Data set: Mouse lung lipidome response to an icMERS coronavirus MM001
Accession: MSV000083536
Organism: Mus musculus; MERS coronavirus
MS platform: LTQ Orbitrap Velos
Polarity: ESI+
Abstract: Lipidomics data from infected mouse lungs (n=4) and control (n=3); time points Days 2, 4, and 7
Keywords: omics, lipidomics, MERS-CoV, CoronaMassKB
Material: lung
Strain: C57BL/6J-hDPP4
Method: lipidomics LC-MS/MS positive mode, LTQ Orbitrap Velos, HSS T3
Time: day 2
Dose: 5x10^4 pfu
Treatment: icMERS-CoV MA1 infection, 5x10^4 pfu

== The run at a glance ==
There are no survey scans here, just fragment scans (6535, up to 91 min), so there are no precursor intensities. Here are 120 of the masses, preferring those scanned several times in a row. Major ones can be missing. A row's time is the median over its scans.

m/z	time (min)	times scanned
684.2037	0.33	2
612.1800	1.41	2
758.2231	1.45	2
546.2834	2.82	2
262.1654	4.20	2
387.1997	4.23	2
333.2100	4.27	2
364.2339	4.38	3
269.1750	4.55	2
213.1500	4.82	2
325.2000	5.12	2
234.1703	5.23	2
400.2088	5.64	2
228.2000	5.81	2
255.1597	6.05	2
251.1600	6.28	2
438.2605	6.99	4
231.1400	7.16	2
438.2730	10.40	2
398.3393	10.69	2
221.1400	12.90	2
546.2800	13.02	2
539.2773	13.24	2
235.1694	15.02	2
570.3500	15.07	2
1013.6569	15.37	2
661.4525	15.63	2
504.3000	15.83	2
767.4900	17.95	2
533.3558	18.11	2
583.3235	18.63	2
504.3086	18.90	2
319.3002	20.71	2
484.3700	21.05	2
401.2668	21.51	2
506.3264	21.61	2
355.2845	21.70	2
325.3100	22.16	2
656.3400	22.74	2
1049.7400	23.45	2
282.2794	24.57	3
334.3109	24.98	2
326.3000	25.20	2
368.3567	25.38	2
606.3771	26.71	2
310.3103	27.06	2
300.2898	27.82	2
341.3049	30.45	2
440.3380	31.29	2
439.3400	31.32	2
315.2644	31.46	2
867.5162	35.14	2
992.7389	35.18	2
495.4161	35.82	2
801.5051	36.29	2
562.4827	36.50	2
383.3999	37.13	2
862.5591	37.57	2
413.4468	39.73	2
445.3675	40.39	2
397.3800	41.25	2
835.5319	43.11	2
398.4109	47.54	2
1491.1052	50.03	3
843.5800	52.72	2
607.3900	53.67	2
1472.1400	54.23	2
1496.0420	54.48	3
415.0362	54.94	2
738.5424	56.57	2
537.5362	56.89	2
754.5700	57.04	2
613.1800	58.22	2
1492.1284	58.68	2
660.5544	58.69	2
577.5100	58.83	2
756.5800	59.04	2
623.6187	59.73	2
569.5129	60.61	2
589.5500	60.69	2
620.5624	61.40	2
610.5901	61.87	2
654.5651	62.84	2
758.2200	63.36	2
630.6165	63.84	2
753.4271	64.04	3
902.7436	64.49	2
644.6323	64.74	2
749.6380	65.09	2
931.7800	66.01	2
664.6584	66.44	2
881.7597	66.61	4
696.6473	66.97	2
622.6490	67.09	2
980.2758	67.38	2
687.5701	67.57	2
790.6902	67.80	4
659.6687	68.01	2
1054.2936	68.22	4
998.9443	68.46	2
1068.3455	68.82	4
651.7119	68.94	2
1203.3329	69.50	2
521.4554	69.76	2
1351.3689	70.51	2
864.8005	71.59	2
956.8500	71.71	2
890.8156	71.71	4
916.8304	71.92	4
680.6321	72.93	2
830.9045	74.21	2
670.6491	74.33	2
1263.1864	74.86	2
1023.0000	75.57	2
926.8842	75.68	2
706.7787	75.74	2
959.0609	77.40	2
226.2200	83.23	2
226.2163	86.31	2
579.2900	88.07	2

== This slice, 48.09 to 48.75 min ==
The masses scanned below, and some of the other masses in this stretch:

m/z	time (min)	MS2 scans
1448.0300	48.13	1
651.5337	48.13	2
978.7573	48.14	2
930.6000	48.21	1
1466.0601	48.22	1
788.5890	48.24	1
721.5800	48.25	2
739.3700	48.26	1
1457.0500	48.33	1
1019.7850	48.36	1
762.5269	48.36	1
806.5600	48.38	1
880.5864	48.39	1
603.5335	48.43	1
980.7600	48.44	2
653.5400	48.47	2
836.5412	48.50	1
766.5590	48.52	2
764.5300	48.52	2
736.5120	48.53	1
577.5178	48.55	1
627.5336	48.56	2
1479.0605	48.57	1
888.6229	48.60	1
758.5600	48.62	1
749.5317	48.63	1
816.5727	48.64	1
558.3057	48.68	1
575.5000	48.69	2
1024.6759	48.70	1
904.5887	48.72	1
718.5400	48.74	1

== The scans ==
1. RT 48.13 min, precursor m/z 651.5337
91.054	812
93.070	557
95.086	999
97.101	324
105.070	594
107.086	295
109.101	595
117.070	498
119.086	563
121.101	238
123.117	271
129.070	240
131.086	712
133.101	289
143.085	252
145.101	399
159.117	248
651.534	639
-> C43H71O4+; most likely C43H72O5 as [M+H-H2O]+. No structure assigned. Class: Glycerolipids.
Peak assignments: m/z 91.054 C7H7+ | m/z 93.070 C7H9+ | m/z 95.086 C7H11+ | m/z 97.101 C7H13+ | m/z 105.070 C8H9+ | m/z 107.086 C8H11+ | m/z 109.101 C8H13+ | m/z 117.070 C9H9+ | m/z 119.086 C9H11+ | m/z 121.101 C9H13+ | m/z 123.117 C9H15+ | m/z 129.070 C10H9+ | m/z 131.086 C10H11+ | m/z 133.101 C10H13+ | m/z 143.085 C11H11+ | m/z 145.101 C11H13+ | m/z 159.117 C12H15+ | m/z 651.534 precursor

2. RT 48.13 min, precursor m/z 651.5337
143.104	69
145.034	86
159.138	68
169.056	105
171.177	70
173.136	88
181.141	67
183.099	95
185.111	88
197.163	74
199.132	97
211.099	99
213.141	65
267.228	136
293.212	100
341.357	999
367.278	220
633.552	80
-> Composition C43H71O4+; not identified further. A better scan would help confirm this.

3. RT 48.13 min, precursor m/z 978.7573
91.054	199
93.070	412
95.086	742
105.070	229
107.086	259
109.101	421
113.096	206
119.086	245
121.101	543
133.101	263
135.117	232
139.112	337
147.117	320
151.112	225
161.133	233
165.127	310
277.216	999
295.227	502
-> C57H104NO11+; most likely C57H100O11 as [M+NH4]+. No structure assigned. Class: Glycerolipids.
Peak assignments: m/z 91.054 C7H7+ | m/z 93.070 C7H9+ | m/z 95.086 C7H11+ | m/z 105.070 C8H9+ | m/z 107.086 C8H11+ | m/z 109.101 C8H13+ | m/z 113.096 C7H13O+ | m/z 119.086 C9H11+ | m/z 121.101 C9H13+ | m/z 133.101 C10H13+ | m/z 135.117 C10H15+ | m/z 139.112 C9H15O+ | m/z 147.117 C11H15+ | m/z 151.112 C10H15O+ | m/z 161.133 C12H17+ | m/z 165.127 C11H17O+ | m/z 277.216 C18H29O2+ | m/z 295.227 C18H31O3+

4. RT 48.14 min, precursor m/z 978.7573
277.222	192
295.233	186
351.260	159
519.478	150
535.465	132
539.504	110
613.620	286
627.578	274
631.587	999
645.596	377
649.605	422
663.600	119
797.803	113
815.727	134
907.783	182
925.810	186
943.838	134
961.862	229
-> Best ion formula, uncertain: C57H104NO11+. Class: Glycerolipids. A better scan would help confirm this.
Peak assignments: m/z 519.478 C34H63O3+ | m/z 539.504 C34H67O4+ | m/z 631.587 C38H79O6+ | m/z 815.727 C56H95O3+

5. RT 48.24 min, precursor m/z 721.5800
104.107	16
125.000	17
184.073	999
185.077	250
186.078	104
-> C39H82N2O7P+; most likely C39H81N2O7P as [M+H]+. No structure assigned.
Peak assignments: m/z 184.073 C5H15NO4P+

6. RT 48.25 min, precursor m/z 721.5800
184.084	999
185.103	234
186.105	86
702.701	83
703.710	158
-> C39H82N2O7P+; most likely C39H81N2O7P as [M+H]+. No structure assigned. A better scan would help confirm this.

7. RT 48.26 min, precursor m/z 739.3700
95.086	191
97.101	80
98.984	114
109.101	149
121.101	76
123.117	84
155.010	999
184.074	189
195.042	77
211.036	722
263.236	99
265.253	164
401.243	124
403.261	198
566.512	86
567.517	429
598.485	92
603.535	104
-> Low-mass fragments fit 123.117 C9H15+, 121.101 C9H13+, 109.101 C8H13+, 97.101 C7H13+, 95.086 C7H11+. Formula: undetermined. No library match.

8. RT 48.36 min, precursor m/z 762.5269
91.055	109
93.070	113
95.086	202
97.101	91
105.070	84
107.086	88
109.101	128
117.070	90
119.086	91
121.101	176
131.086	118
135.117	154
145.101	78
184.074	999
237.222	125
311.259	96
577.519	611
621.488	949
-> Fragments are those of a phosphatidylserine. Mass fits PS 34:1, C40H76NO10P, as [M+H]+.
Peak assignments: m/z 91.055 C7H7+ | m/z 93.070 C7H9+ | m/z 95.086 C7H11+ | m/z 97.101 C7H13+ | m/z 105.070 C8H9+ | m/z 107.086 C8H11+ | m/z 109.101 C8H13+ | m/z 117.070 C9H9+ | m/z 119.086 C9H11+ | m/z 121.101 C9H13+ | m/z 131.086 C10H11+ | m/z 135.117 C10H15+ | m/z 145.101 C11H13+ | m/z 237.222 C16H29O+ | m/z 311.259 C19H35O3+ | m/z 577.519 C37H69O4+ | m/z 621.488 C34H70O7P+

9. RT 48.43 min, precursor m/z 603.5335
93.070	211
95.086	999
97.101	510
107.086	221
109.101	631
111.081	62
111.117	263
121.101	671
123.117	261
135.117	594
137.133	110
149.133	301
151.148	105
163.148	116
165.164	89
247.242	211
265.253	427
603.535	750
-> C39H71O4+; most likely C39H72O5 as [M+H-H2O]+. No structure assigned. Class: Glycerolipids.
Peak assignments: m/z 93.070 C7H9+ | m/z 95.086 C7H11+ | m/z 97.101 C7H13+ | m/z 107.086 C8H11+ | m/z 109.101 C8H13+ | m/z 111.081 C7H11O+ | m/z 111.117 C8H15+ | m/z 121.101 C9H13+ | m/z 123.117 C9H15+ | m/z 135.117 C10H15+ | m/z 137.133 C10H17+ | m/z 149.133 C11H17+ | m/z 151.148 C11H19+ | m/z 163.148 C12H19+ | m/z 165.164 C12H21+ | m/z 247.242 C18H31+ | m/z 265.253 C18H33O+ | m/z 603.535 precursor

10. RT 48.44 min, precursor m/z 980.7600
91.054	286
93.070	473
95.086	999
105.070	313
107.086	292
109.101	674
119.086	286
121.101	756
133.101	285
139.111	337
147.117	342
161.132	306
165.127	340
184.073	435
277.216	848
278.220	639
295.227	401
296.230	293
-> Low-mass fragments fit 147.117 C11H15+, 133.101 C10H13+, 121.101 C9H13+, 119.086 C9H11+, 109.101 C8H13+, 107.086 C8H11+, 105.070 C8H9+, 95.086 C7H11+, 93.070 C7H9+, 91.054 C7H7+. Commonly read as 91.054 (benzyl or tropylium), though other structures fit. Formula: undetermined. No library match.

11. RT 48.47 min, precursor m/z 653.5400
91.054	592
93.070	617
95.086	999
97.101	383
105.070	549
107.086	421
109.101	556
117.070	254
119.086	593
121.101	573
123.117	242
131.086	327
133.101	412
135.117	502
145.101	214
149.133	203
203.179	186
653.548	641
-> Low-mass fragments fit 149.133 C11H17+, 145.101 C11H13+, 135.117 C10H15+, 133.101 C10H13+, 131.086 C10H11+, 123.117 C9H15+, 121.101 C9H13+, 119.086 C9H11+, 117.070 C9H9+, 109.101 C8H13+, 107.086 C8H11+, 105.070 C8H9+, 97.101 C7H13+, 95.086 C7H11+, 93.070 C7H9+, 91.054 C7H7+. Commonly read as 91.054 (benzyl or tropylium), though other structures fit. Formula: undetermined. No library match.

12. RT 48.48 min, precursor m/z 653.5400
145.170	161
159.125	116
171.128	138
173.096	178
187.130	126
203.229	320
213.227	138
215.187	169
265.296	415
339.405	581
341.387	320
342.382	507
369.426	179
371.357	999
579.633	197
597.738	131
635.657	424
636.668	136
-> Low-mass fragments fit 145.170 C8H21N2+. Formula: undetermined. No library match.

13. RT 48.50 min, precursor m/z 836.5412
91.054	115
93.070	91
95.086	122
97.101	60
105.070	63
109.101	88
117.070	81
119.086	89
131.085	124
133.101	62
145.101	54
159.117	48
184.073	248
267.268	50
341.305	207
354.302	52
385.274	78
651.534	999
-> Lipid: PS 40:6 (C46H78NO10P, [M+H]+). Sum composition; the individual chains are not resolved.
Peak assignments: m/z 91.054 C7H7+ | m/z 93.070 C7H9+ | m/z 95.086 C7H11+ | m/z 97.101 C7H13+ | m/z 105.070 C8H9+ | m/z 109.101 C8H13+ | m/z 117.070 C9H9+ | m/z 119.086 C9H11+ | m/z 131.085 C10H11+ | m/z 133.101 C10H13+ | m/z 145.101 C11H13+ | m/z 159.117 C12H15+ | m/z 267.268 C18H35O+ | m/z 341.305 C21H41O3+ | m/z 354.302 C21H40NO3+

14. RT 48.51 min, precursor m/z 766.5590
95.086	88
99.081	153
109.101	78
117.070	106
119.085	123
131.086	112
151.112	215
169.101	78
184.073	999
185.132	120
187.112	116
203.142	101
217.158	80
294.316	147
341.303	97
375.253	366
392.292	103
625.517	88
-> Best ion formula, uncertain: C40H81NO10P+. A better scan would help confirm this.
Peak assignments: m/z 95.086 C7H11+ | m/z 99.081 C6H11O+ | m/z 109.101 C8H13+ | m/z 117.070 C9H9+ | m/z 119.085 C9H11+ | m/z 131.086 C10H11+ | m/z 151.112 C10H15O+ | m/z 169.101 C13H13+ | m/z 184.073 C5H15NO4P+ | m/z 185.132 C14H17+ | m/z 187.112 C13H15O+ | m/z 203.142 C14H19O+ | m/z 217.158 C15H21O+ | m/z 294.316 C20H40N+ | m/z 341.303 C21H41O3+ | m/z 375.253 C23H35O4+ | m/z 625.517 C34H74O7P+

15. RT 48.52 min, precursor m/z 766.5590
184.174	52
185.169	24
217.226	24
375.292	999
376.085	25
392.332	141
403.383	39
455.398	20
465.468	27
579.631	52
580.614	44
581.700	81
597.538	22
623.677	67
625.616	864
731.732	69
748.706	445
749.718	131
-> Best ion formula, uncertain: C40H81NO10P+. Much of the strong signal is not assigned to this ion.

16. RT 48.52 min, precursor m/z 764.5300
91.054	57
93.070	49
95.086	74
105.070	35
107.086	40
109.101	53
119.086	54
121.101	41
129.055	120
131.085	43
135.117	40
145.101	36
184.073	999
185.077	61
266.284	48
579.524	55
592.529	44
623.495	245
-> Low-mass fragments fit 119.086 C9H11+, 109.101 C8H13+, 95.086 C7H11+, 91.054 C7H7+. Formula: undetermined. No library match.

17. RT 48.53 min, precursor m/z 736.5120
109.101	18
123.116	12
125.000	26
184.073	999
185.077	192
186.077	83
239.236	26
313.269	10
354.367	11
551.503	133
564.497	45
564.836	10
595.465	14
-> Tentatively the lipid PC 30:1;O2 (C38H74NO10P, [M+H]+).
Peak assignments: m/z 184.073 C5H15NO4P+ | m/z 551.503 C35H67O4+ | m/z 564.497 C35H66NO4+

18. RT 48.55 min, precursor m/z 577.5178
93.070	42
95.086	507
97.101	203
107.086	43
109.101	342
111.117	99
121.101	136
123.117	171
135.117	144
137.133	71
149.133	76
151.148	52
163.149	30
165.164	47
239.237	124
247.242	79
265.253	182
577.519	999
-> Composition C37H69O4+; not identified further. Class: Glycerolipids.
Peak assignments: m/z 93.070 C7H9+ | m/z 95.086 C7H11+ | m/z 97.101 C7H13+ | m/z 107.086 C8H11+ | m/z 109.101 C8H13+ | m/z 111.117 C8H15+ | m/z 121.101 C9H13+ | m/z 123.117 C9H15+ | m/z 135.117 C10H15+ | m/z 137.133 C10H17+ | m/z 149.133 C11H17+ | m/z 151.148 C11H19+ | m/z 163.149 C12H19+ | m/z 165.164 C12H21+ | m/z 239.237 C16H31O+ | m/z 247.242 C18H31+ | m/z 265.253 C18H33O+ | m/z 577.519 precursor

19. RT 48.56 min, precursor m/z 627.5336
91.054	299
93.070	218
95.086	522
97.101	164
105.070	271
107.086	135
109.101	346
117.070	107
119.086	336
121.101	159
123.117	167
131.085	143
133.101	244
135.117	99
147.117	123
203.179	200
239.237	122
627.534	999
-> C41H71O4+; most likely C41H72O5 as [M+H-H2O]+. No structure assigned. Class: Glycerolipids.
Peak assignments: m/z 91.054 C7H7+ | m/z 93.070 C7H9+ | m/z 95.086 C7H11+ | m/z 97.101 C7H13+ | m/z 105.070 C8H9+ | m/z 107.086 C8H11+ | m/z 109.101 C8H13+ | m/z 117.070 C9H9+ | m/z 119.086 C9H11+ | m/z 121.101 C9H13+ | m/z 123.117 C9H15+ | m/z 131.085 C10H11+ | m/z 133.101 C10H13+ | m/z 135.117 C10H15+ | m/z 147.117 C11H15+ | m/z 203.179 C15H23+ | m/z 239.237 C16H31O+ | m/z 627.534 precursor

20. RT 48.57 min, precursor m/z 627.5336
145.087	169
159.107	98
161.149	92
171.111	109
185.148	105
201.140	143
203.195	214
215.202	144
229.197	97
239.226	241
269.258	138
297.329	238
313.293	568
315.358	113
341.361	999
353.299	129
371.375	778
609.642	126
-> Composition C41H71O4+; not identified further. A better scan would help confirm this.

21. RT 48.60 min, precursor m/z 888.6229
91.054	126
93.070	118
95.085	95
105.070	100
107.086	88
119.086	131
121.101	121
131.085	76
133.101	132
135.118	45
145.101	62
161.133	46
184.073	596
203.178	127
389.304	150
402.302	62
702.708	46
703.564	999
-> Low-mass fragments fit 133.101 C10H13+, 121.101 C9H13+, 119.086 C9H11+, 107.086 C8H11+, 105.070 C8H9+, 95.085 C7H11+, 93.070 C7H9+, 91.054 C7H7+. Formula: undetermined. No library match.

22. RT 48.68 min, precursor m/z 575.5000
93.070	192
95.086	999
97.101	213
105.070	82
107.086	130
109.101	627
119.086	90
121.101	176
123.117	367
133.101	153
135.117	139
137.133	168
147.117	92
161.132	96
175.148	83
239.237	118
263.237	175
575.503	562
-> C37H67O4+; most likely C37H68O5 as [M+H-H2O]+. No structure assigned. Class: Glycerolipids. A better scan would help confirm this.
Peak assignments: m/z 93.070 C7H9+ | m/z 95.086 C7H11+ | m/z 97.101 C7H13+ | m/z 105.070 C8H9+ | m/z 107.086 C8H11+ | m/z 109.101 C8H13+ | m/z 119.086 C9H11+ | m/z 121.101 C9H13+ | m/z 123.117 C9H15+ | m/z 133.101 C10H13+ | m/z 135.117 C10H15+ | m/z 137.133 C10H17+ | m/z 147.117 C11H15+ | m/z 161.132 C12H17+ | m/z 175.148 C13H19+ | m/z 239.237 C16H31O+ | m/z 263.237 C18H31O+ | m/z 575.503 precursor

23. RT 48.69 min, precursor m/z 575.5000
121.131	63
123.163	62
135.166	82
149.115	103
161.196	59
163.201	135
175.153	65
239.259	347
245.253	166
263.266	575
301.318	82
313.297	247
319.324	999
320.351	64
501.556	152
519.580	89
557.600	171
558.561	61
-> Composition C37H67O4+; not identified further. A better scan would help confirm this.

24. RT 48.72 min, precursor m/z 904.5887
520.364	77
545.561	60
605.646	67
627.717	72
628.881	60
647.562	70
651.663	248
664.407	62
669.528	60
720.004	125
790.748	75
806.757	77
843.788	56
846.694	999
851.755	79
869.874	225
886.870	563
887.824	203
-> Best ion formula, uncertain: C47H87NO13P+. Much of the strong signal is not assigned to this ion.

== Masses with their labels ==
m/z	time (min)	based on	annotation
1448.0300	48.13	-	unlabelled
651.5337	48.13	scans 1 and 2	probably C43H72O5 [M+H-H2O]+
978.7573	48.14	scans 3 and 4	probably C57H100O11 [M+NH4]+
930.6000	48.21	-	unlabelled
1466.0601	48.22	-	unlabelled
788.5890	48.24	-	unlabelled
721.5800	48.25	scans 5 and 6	probably C39H81N2O7P [M+H]+
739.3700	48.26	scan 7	unlabelled
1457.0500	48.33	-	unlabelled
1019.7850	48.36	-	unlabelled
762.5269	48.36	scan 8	PS 34:1, C40H76NO10P [M+H]+
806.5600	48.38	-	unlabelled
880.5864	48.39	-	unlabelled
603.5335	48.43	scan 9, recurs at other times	probably C39H72O5 [M+H-H2O]+ (perhaps background, or a peak's tail)
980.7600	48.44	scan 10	unlabelled
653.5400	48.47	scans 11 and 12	unlabelled
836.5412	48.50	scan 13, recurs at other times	PS 40:6, C46H78NO10P [M+H]+ (perhaps background, or a peak's tail)
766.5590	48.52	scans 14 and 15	tentatively C40H81NO10P+
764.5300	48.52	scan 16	unlabelled
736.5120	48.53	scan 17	tentatively PC 30:1;O2, C38H74NO10P [M+H]+
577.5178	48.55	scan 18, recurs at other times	C37H69O4+ (perhaps background, or a peak's tail)
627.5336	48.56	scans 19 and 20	probably C41H72O5 [M+H-H2O]+
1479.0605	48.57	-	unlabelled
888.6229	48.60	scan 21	unlabelled
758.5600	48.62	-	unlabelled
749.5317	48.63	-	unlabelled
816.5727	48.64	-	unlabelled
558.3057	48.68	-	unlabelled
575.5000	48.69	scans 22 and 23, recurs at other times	probably C37H68O5 [M+H-H2O]+ (perhaps background, or a peak's tail)
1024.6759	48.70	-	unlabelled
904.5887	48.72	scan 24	tentatively C47H87NO13P+ (the spectrum may be mixed)
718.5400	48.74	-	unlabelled